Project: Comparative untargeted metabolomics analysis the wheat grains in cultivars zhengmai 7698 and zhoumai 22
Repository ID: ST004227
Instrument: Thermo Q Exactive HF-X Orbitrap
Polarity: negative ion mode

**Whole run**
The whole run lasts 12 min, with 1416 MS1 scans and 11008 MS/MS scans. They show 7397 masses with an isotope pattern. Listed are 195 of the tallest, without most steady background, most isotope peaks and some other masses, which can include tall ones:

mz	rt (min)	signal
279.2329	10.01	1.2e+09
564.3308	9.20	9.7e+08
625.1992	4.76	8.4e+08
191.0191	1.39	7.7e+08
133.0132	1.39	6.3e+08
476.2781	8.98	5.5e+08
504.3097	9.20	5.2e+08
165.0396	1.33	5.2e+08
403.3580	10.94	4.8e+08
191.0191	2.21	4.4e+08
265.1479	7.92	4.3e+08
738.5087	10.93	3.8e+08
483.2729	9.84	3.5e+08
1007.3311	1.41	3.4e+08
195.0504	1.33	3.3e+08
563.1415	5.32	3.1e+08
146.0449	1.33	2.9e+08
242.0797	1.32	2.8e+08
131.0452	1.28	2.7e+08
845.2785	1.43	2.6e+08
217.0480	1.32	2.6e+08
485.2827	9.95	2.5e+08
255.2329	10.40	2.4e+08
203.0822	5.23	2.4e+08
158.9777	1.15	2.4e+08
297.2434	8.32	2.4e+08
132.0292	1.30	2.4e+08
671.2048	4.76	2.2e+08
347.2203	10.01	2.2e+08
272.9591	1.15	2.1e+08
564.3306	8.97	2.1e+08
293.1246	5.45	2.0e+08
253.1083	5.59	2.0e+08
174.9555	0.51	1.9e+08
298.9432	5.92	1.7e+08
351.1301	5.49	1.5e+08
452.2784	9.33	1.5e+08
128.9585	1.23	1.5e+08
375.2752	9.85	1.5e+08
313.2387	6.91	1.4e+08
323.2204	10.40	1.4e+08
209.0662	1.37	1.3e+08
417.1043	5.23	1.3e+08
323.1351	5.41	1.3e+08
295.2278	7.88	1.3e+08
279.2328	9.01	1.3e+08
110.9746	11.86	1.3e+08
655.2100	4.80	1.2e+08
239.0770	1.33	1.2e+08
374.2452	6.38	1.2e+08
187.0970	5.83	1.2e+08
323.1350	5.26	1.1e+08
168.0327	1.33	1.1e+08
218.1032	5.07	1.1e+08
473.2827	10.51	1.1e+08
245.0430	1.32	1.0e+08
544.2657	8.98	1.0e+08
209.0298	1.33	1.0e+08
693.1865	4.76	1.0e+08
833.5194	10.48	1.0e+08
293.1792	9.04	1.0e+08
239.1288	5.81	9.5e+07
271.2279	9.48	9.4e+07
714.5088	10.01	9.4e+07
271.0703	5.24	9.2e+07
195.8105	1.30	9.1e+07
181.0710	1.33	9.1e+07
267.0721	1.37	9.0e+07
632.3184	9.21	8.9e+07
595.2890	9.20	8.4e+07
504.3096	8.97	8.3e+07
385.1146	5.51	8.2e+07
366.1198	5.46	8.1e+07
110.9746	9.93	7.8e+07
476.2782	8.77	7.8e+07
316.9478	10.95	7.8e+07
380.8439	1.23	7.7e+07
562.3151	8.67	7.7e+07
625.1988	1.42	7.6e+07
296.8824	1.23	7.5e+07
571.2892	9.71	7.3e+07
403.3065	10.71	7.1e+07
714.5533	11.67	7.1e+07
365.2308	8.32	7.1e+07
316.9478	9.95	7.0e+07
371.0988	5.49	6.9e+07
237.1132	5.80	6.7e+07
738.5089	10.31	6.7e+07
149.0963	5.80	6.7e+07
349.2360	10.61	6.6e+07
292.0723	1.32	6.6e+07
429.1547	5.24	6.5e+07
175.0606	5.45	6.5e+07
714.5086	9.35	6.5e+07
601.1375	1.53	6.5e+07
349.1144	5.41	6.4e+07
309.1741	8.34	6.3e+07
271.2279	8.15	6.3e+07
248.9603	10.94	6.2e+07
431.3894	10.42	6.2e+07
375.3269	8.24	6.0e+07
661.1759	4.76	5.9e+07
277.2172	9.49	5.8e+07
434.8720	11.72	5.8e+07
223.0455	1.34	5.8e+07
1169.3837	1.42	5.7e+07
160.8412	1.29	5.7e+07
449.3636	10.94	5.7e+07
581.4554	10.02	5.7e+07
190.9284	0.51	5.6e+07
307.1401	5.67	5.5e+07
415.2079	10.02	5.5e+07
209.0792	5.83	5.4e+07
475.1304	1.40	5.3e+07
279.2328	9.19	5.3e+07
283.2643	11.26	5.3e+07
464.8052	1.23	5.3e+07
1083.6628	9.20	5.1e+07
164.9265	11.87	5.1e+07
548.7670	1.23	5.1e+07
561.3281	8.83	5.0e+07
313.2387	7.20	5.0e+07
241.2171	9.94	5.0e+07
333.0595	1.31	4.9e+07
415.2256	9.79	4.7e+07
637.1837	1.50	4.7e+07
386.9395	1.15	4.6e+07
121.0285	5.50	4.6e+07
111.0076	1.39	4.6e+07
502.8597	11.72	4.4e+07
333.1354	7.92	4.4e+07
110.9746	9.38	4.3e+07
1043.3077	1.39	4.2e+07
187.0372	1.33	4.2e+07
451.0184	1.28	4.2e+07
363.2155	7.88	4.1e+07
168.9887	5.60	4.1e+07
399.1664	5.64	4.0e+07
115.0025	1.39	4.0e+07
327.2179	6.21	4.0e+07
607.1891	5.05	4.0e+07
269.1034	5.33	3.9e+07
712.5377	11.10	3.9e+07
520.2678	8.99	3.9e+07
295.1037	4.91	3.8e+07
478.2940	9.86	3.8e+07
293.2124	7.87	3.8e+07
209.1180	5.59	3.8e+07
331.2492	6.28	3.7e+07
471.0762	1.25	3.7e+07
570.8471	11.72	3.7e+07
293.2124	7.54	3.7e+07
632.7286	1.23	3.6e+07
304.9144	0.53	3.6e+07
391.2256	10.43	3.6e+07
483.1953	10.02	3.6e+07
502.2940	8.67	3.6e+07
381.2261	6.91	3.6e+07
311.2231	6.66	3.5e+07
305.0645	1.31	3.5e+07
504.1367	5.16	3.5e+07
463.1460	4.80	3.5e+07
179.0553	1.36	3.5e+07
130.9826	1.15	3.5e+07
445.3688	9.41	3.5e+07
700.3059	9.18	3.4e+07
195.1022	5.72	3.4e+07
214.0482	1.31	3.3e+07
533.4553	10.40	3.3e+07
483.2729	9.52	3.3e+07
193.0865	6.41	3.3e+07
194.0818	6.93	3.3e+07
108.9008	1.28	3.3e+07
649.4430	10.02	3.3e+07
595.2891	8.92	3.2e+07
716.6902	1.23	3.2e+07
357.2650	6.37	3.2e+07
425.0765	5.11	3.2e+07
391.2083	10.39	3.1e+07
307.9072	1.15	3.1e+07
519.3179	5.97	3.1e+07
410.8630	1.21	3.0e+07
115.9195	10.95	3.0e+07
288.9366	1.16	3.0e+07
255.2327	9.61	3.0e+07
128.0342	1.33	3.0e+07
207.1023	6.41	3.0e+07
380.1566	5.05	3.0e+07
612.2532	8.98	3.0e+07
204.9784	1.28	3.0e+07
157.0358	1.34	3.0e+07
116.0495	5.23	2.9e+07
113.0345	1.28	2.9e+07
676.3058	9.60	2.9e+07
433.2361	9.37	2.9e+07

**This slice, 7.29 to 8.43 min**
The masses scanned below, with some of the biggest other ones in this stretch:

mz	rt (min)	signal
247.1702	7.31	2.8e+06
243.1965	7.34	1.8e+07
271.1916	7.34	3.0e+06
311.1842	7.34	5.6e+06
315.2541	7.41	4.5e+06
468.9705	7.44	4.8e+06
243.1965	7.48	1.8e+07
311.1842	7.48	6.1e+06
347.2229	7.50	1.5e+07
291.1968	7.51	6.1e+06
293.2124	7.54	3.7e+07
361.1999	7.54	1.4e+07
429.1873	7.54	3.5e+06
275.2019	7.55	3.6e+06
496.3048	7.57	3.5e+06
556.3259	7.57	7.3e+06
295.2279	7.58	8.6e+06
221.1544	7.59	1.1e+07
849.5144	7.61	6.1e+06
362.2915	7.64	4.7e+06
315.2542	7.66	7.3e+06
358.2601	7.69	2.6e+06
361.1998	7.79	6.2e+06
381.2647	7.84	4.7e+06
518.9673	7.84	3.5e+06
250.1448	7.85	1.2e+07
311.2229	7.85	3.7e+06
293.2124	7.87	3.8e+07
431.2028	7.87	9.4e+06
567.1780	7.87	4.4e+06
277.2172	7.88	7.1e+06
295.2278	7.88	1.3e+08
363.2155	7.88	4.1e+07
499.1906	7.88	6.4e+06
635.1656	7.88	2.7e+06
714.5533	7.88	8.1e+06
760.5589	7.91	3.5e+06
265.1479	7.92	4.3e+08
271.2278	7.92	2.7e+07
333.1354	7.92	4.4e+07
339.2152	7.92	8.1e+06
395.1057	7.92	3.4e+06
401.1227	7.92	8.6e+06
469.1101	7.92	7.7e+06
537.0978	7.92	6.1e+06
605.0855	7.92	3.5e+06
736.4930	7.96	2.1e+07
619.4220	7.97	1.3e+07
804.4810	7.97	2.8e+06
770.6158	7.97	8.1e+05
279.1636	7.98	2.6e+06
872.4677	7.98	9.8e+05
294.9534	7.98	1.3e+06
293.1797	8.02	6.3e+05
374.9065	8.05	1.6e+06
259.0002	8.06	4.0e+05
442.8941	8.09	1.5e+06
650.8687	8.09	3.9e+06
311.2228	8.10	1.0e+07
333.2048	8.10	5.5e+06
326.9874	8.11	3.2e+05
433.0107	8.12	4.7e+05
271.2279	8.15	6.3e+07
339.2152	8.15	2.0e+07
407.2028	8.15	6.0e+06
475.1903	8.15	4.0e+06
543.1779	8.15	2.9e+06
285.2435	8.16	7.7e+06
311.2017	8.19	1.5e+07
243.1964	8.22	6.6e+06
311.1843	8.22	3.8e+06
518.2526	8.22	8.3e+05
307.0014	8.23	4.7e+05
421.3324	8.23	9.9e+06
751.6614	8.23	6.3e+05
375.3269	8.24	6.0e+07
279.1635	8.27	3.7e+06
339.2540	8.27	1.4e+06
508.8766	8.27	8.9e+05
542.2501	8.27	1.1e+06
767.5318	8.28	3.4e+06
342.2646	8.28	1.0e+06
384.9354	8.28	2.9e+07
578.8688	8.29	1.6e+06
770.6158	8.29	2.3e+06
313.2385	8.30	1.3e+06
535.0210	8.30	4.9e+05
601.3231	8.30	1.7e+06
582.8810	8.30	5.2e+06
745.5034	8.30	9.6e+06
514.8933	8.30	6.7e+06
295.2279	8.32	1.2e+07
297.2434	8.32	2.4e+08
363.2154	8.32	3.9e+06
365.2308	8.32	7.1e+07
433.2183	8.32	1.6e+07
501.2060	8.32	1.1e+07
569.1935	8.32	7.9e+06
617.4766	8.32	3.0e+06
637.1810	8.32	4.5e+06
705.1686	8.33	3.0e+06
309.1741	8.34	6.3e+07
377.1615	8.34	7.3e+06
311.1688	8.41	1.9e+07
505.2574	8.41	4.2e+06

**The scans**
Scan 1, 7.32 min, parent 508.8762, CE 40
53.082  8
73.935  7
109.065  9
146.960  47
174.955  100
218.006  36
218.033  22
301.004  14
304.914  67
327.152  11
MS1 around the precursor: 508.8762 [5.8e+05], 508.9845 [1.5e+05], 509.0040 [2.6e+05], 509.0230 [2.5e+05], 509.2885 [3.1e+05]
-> Reads as inorganic or metal-containing ion. (p = 0.80) The spectrum may be mixed.

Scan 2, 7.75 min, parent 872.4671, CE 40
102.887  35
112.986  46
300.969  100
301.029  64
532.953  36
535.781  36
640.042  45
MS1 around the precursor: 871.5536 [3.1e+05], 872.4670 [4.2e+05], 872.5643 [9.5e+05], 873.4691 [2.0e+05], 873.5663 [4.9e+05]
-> Ion formula probably C43H70NO17-. Much of the strong signal is not assigned to this ion. The spectrum may be mixed.

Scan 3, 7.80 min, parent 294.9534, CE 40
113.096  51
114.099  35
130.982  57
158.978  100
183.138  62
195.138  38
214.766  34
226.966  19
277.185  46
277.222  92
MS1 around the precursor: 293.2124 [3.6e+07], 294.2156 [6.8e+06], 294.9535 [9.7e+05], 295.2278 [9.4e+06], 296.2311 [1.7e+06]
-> Reads as inorganic or metal-containing ion. This scan alone may not settle the call. (p = 0.78) The spectrum may be mixed.

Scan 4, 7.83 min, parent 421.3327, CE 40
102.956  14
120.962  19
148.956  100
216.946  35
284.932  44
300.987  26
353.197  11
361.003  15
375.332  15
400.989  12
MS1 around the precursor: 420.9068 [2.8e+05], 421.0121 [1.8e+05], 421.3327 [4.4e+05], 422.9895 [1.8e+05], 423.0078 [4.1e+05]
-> The ion is C26H45O4-. This ion alone may not settle the call. Much of the strong signal is not assigned to this ion. The spectrum may be mixed.

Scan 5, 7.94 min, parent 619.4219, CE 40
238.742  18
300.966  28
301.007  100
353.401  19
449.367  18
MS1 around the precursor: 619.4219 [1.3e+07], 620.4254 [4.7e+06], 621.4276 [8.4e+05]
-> Ion formula probably C36H59O8-. This scan alone may not settle the call. Much of the strong signal is not assigned to this ion.

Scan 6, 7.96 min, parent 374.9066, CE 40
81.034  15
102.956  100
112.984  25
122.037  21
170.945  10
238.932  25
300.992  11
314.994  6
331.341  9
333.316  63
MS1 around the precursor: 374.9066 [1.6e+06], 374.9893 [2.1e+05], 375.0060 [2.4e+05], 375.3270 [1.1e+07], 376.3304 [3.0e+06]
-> No formula scored well. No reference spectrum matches. The spectrum may be mixed.

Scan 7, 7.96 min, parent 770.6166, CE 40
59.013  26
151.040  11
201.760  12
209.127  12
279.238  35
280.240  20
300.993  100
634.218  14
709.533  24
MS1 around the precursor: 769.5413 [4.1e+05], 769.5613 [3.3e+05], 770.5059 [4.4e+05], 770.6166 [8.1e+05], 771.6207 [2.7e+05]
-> Ion formula probably C44H84NO9-. This scan alone may not settle the call. Much of the strong signal is not assigned to this ion.

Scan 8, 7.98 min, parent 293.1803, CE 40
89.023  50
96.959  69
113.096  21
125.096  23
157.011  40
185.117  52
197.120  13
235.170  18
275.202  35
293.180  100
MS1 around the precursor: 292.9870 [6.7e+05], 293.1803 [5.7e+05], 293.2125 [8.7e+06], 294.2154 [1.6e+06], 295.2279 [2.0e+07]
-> Tentative formulas, best first: C14H29O4S- 0.19. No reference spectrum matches. The spectrum may be mixed.

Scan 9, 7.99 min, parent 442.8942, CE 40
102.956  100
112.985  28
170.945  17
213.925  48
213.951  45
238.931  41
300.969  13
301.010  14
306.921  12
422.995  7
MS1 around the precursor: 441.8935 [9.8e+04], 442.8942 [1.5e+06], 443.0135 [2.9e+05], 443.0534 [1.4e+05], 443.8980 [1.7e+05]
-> Reads as inorganic or metal-containing ion. (p = 0.65)

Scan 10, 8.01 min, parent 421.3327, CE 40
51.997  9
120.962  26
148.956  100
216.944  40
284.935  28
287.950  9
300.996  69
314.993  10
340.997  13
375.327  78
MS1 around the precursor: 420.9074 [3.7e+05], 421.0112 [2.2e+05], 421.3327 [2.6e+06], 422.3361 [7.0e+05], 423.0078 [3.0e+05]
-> The ion is C26H45O4-. This ion alone may not settle the call. Much of the strong signal is not assigned to this ion.

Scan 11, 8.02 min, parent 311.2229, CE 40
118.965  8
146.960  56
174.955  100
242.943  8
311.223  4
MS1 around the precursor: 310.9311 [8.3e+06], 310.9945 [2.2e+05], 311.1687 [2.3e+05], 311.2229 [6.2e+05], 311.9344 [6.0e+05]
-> Ion formula probably C18H31O4-. This ion alone may not settle the call. Much of the strong signal is not assigned to this ion. The spectrum may be mixed.

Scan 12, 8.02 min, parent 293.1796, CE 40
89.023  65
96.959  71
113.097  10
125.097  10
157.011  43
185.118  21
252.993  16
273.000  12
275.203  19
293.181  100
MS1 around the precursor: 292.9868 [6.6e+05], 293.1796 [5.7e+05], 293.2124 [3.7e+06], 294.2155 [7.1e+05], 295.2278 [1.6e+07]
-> C14H29O4S-; most likely C14H30O4S as [M-H]-. No structure assigned. This scan alone may not settle the call. (p = 0.91) The spectrum may be mixed.
Peak formulas, by exact mass: 89.023 = C3H5O3- | 96.959 = HO4S- | 113.097 = C7H13O- | 125.097 = C8H13O-
Ranked candidates for C14H30O4S [M-H]-: sodium-tetradecyl-sulfate, CCCCC(CC)CCC(CC(C)C)OS(=O)(=O)O: 42% | Myristyl sulfate, CCCCCCCCCCCCCCOS(=O)(=O)O: 10% | something else: 48%

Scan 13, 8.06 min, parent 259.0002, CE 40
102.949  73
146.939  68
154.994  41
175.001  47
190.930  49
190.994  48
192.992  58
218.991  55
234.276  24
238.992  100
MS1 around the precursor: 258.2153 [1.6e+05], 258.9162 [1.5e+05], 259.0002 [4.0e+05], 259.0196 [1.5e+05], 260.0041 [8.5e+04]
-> Likely copper adduct ion: CuC6H11N3O3Na-. (p = 0.67)

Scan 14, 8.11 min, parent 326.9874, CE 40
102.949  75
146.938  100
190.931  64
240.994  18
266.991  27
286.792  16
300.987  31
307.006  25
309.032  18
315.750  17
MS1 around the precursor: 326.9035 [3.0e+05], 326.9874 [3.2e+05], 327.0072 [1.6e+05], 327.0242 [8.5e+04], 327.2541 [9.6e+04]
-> Reads as inorganic or metal-containing ion. (p = 0.80) The spectrum may be mixed.

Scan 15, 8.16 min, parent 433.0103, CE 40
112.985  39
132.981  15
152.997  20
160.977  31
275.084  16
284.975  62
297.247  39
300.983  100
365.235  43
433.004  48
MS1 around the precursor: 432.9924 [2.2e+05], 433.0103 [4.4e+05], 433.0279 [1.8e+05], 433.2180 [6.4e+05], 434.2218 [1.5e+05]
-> Reads as inorganic or metal-containing ion. (p = 0.65) The spectrum may be mixed.

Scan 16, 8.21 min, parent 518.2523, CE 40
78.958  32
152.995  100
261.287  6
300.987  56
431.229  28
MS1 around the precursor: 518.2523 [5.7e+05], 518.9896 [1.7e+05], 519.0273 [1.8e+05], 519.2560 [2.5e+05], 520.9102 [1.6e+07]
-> Lipid LPS 18:3 (C24H42NO9P, [M-H]-); chains and positions are not fixed. (p = 0.92).
Peak formulas, by exact mass: 78.958 = O3P- | 152.995 = C3H6O5P- | 431.229 = C24H33NO6-•

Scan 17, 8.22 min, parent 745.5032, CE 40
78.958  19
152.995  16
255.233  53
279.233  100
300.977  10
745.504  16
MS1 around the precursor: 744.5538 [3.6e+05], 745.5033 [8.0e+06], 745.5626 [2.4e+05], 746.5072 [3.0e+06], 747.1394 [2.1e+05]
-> phosphatidylglycerol (or its isomer BMP); PG 16:0_18:2; C40H75O10P; [M-H]-.
Peak formulas, by exact mass: 78.958 = O3P- | 152.995 = C3H6O5P- | 745.504 = C40H74O10P- (precursor)

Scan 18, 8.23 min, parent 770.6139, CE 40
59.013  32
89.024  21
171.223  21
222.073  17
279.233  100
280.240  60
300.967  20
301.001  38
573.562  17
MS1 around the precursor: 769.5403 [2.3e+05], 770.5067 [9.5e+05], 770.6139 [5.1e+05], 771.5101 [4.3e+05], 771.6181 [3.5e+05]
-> Ion formula probably C44H84NO9-. This scan alone may not settle the call. The spectrum may be mixed.

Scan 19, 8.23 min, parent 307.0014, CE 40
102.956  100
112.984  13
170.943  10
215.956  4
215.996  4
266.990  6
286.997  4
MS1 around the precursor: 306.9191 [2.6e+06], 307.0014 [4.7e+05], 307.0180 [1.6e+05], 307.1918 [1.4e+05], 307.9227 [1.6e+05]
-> Reads as inorganic or metal-containing ion. (p = 0.80) The spectrum may be mixed.

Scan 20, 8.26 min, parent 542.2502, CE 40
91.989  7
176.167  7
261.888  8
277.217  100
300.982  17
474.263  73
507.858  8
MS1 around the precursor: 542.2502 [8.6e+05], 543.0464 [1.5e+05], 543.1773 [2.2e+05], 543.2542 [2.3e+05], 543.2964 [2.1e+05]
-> Ion formula probably C24H42NNaO9P-. This ion alone may not settle the call.

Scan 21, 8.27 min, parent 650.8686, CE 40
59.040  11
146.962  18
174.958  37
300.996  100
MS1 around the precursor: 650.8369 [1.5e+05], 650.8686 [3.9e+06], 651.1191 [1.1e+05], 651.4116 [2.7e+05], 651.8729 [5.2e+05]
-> Reads as inorganic or metal-containing ion. This scan alone may not settle the call. (p = 0.78)

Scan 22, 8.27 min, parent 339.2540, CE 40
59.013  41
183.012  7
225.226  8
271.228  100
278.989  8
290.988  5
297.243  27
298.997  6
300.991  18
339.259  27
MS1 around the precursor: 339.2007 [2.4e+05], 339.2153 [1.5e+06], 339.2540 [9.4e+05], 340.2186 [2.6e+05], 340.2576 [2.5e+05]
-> Ion formula probably C20H35O4-. The spectrum may be mixed.

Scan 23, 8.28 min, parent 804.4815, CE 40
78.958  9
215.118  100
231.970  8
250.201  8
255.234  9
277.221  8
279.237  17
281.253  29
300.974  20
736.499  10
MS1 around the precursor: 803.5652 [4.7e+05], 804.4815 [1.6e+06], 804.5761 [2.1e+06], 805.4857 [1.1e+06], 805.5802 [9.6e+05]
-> Ion formula probably C44H71NO10P-. (p = 0.52) The spectrum may be mixed.
Peak formulas, by exact mass: 78.958 = O3P- | 250.201 = C12H28NO4- | 300.974 = C10H6O9P-

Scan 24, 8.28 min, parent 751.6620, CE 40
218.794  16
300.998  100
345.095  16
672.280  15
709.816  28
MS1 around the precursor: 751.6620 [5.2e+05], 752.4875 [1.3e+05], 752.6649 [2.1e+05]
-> The ion is C50H87O4-. This ion alone may not settle the call. Much of the strong signal is not assigned to this ion.

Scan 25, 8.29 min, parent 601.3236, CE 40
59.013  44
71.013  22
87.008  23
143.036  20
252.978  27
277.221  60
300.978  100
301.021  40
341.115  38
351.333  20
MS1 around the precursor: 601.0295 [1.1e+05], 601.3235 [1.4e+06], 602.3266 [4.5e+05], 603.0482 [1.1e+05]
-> Ion formula probably C30H49O12-. This scan alone may not settle the call. Much of the strong signal is not assigned to this ion.

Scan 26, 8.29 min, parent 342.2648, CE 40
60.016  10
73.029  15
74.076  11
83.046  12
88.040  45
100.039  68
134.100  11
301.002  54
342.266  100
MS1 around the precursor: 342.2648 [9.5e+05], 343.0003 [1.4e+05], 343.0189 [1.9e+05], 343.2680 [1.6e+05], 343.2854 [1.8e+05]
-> No formula scored well. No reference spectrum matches.

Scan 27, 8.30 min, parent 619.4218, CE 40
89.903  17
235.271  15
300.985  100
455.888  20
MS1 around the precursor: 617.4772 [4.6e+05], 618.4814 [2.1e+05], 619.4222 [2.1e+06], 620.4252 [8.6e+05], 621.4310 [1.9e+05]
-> Ion formula probably C36H59O8-. This scan alone may not settle the call. Much of the strong signal is not assigned to this ion.

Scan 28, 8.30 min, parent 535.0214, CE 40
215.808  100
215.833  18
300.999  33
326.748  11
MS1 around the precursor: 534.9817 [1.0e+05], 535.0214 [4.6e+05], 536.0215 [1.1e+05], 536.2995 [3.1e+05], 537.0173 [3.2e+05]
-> Reads as inorganic or metal-containing ion. (p = 0.65)

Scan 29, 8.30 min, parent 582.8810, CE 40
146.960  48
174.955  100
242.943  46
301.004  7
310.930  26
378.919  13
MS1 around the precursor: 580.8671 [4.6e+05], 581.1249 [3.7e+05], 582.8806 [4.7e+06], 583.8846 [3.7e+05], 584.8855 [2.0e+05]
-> Reads as inorganic or metal-containing ion. (p = 0.80)

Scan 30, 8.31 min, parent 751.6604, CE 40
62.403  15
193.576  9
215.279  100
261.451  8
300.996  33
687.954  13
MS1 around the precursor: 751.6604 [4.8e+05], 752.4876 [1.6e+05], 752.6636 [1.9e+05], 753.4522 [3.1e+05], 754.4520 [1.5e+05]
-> The ion is C50H87O4-. This ion alone may not settle the call. Much of the strong signal is not assigned to this ion.

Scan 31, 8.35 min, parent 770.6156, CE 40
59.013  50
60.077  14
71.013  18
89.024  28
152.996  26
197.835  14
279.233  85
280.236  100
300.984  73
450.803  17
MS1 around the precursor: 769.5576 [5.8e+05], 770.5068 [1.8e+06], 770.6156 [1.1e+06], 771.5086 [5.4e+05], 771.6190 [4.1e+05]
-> Ion formula probably C44H84NO9-. This scan alone may not settle the call. The spectrum may be mixed.

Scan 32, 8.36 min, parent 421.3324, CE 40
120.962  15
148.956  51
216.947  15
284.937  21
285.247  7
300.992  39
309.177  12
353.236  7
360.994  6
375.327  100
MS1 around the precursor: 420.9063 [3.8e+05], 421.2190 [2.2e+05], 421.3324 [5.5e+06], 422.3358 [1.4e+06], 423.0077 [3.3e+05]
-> The ion is C26H45O4-. This ion alone may not settle the call. Much of the strong signal is not assigned to this ion.

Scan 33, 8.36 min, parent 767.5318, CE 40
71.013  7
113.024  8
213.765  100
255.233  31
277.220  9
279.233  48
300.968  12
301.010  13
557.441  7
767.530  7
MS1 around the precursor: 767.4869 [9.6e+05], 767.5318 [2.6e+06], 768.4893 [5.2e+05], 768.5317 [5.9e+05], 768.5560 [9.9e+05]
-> No formula scored well. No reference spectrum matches.

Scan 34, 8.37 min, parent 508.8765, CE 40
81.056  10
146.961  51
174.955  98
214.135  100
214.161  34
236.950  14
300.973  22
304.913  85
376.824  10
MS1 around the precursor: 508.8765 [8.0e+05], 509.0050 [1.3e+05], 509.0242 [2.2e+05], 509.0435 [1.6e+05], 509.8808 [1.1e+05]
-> Reads as inorganic or metal-containing ion. (p = 0.80)

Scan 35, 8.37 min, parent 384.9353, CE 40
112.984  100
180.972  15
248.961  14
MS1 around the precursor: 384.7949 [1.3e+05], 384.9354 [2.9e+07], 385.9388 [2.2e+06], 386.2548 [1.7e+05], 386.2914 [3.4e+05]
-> Likely salt cluster ion: C6O6F9Na2-. (p = 0.96)

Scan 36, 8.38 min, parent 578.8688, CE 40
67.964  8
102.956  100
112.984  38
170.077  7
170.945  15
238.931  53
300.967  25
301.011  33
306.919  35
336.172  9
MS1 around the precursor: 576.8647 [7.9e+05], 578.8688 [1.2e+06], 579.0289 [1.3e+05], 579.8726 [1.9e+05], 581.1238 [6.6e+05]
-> Reads as inorganic or metal-containing ion. (p = 0.80)

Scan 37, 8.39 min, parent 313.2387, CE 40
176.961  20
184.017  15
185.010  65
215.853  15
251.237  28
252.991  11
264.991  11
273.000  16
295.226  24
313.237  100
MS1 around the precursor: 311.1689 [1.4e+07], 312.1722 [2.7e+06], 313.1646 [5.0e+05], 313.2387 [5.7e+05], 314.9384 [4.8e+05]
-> Ion formula probably C18H33O4-. The spectrum may be mixed.

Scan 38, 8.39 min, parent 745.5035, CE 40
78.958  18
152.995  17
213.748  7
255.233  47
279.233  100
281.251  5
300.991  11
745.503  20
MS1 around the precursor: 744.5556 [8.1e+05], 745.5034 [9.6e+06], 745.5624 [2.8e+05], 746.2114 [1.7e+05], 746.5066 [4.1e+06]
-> Ion formula probably C40H74O10P-. The call may need more than this one scan.

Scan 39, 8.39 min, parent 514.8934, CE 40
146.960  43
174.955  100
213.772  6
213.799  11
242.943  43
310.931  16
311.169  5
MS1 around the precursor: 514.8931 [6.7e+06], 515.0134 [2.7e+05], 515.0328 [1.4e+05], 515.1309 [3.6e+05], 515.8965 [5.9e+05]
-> Reads as inorganic or metal-containing ion. This scan alone may not settle the call. (p = 0.78)

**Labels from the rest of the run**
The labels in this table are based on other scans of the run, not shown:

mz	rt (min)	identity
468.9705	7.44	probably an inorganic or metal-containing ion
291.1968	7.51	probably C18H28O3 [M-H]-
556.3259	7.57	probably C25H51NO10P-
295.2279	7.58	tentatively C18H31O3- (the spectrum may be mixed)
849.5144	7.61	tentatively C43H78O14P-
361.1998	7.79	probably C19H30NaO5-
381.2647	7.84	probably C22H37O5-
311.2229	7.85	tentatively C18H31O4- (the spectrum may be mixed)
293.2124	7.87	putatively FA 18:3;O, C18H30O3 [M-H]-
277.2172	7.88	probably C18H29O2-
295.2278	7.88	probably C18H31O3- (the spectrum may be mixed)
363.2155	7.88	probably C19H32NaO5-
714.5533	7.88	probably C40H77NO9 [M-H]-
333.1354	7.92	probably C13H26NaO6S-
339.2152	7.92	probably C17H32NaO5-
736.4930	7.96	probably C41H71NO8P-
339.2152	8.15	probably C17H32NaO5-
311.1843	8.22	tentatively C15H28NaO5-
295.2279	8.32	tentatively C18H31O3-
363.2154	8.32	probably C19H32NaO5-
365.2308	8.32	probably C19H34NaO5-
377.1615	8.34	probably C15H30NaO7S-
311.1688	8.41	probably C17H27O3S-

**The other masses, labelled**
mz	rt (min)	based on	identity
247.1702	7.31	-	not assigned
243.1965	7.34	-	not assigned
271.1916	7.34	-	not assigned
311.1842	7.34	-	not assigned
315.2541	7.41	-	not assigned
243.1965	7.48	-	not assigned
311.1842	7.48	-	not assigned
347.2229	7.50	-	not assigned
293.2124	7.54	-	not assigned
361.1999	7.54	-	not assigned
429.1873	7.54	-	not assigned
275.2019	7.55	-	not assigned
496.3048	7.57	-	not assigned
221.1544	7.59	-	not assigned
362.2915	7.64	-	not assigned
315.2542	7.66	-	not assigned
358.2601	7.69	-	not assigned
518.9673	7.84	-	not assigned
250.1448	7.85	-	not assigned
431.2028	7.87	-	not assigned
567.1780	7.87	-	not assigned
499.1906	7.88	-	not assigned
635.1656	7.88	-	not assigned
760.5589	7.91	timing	probably [M+HCOO]- of the molecule that gives 714.5533 (C40H77NO9)
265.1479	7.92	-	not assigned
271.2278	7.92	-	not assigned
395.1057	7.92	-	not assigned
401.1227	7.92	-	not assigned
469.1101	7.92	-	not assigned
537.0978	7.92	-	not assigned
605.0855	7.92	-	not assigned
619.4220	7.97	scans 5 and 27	tentatively C36H59O8- (the spectrum may be mixed)
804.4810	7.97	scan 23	tentatively C44H71NO10P- (the spectrum may be mixed)
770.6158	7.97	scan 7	tentatively C44H84NO9- (the spectrum may be mixed)
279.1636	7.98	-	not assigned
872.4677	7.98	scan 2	tentatively C43H70NO17- (the spectrum may be mixed)
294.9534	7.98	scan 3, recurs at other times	probably an inorganic or metal-containing ion (perhaps background, or a peak's tail)
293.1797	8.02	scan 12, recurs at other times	probably C14H30O4S [M-H]- (the spectrum may be mixed) (perhaps background, or a peak's tail)
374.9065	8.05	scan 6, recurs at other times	not assigned (perhaps background, or a peak's tail)
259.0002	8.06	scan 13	probably a copper adduct ion
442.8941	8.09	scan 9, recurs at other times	probably an inorganic or metal-containing ion (perhaps background, or a peak's tail)
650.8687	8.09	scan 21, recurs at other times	probably an inorganic or metal-containing ion (perhaps background, or a peak's tail)
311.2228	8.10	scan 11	tentatively C18H31O4- (the spectrum may be mixed)
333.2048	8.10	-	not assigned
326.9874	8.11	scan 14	probably an inorganic or metal-containing ion
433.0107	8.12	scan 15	probably an inorganic or metal-containing ion
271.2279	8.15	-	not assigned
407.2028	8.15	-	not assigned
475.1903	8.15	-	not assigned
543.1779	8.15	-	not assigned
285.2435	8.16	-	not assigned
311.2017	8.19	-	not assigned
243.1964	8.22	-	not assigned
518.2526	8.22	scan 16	LPS 18:3, C24H42NO9P [M-H]-
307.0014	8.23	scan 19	probably an inorganic or metal-containing ion
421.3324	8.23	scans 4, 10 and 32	probably C26H45O4- (the spectrum may be mixed)
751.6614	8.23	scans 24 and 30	probably C50H87O4- (the spectrum may be mixed)
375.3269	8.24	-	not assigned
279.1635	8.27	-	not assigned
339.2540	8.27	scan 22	tentatively C20H35O4- (the spectrum may be mixed)
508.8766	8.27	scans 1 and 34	probably an inorganic or metal-containing ion
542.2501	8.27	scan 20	tentatively C24H42NNaO9P-
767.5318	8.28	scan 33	not assigned
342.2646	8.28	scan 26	not assigned
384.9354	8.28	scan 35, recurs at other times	probably a salt cluster ion (perhaps background, or a peak's tail)
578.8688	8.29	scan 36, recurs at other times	probably an inorganic or metal-containing ion (perhaps background, or a peak's tail)
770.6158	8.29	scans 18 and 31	tentatively C44H84NO9- (the spectrum may be mixed)
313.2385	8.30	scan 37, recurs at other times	tentatively C18H33O4- (the spectrum may be mixed) (perhaps background, or a peak's tail)
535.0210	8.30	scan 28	probably an inorganic or metal-containing ion
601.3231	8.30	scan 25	tentatively C30H49O12- (the spectrum may be mixed)
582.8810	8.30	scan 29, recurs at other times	probably an inorganic or metal-containing ion (perhaps background, or a peak's tail)
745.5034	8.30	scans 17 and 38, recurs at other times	PG 16:0_18:2 or its isomer BMP, C40H75O10P [M-H]- (perhaps background, or a peak's tail)
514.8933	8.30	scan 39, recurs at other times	probably an inorganic or metal-containing ion (perhaps background, or a peak's tail)
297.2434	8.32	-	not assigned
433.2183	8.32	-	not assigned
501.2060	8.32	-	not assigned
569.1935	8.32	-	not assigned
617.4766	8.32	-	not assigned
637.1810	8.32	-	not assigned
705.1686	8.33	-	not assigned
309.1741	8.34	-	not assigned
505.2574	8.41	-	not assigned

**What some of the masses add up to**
- At 7.88 min, 2 masses probably come from one molecule, C40H77NO9: 714.5533 [M-H]- and 760.5589 [M+HCOO]-.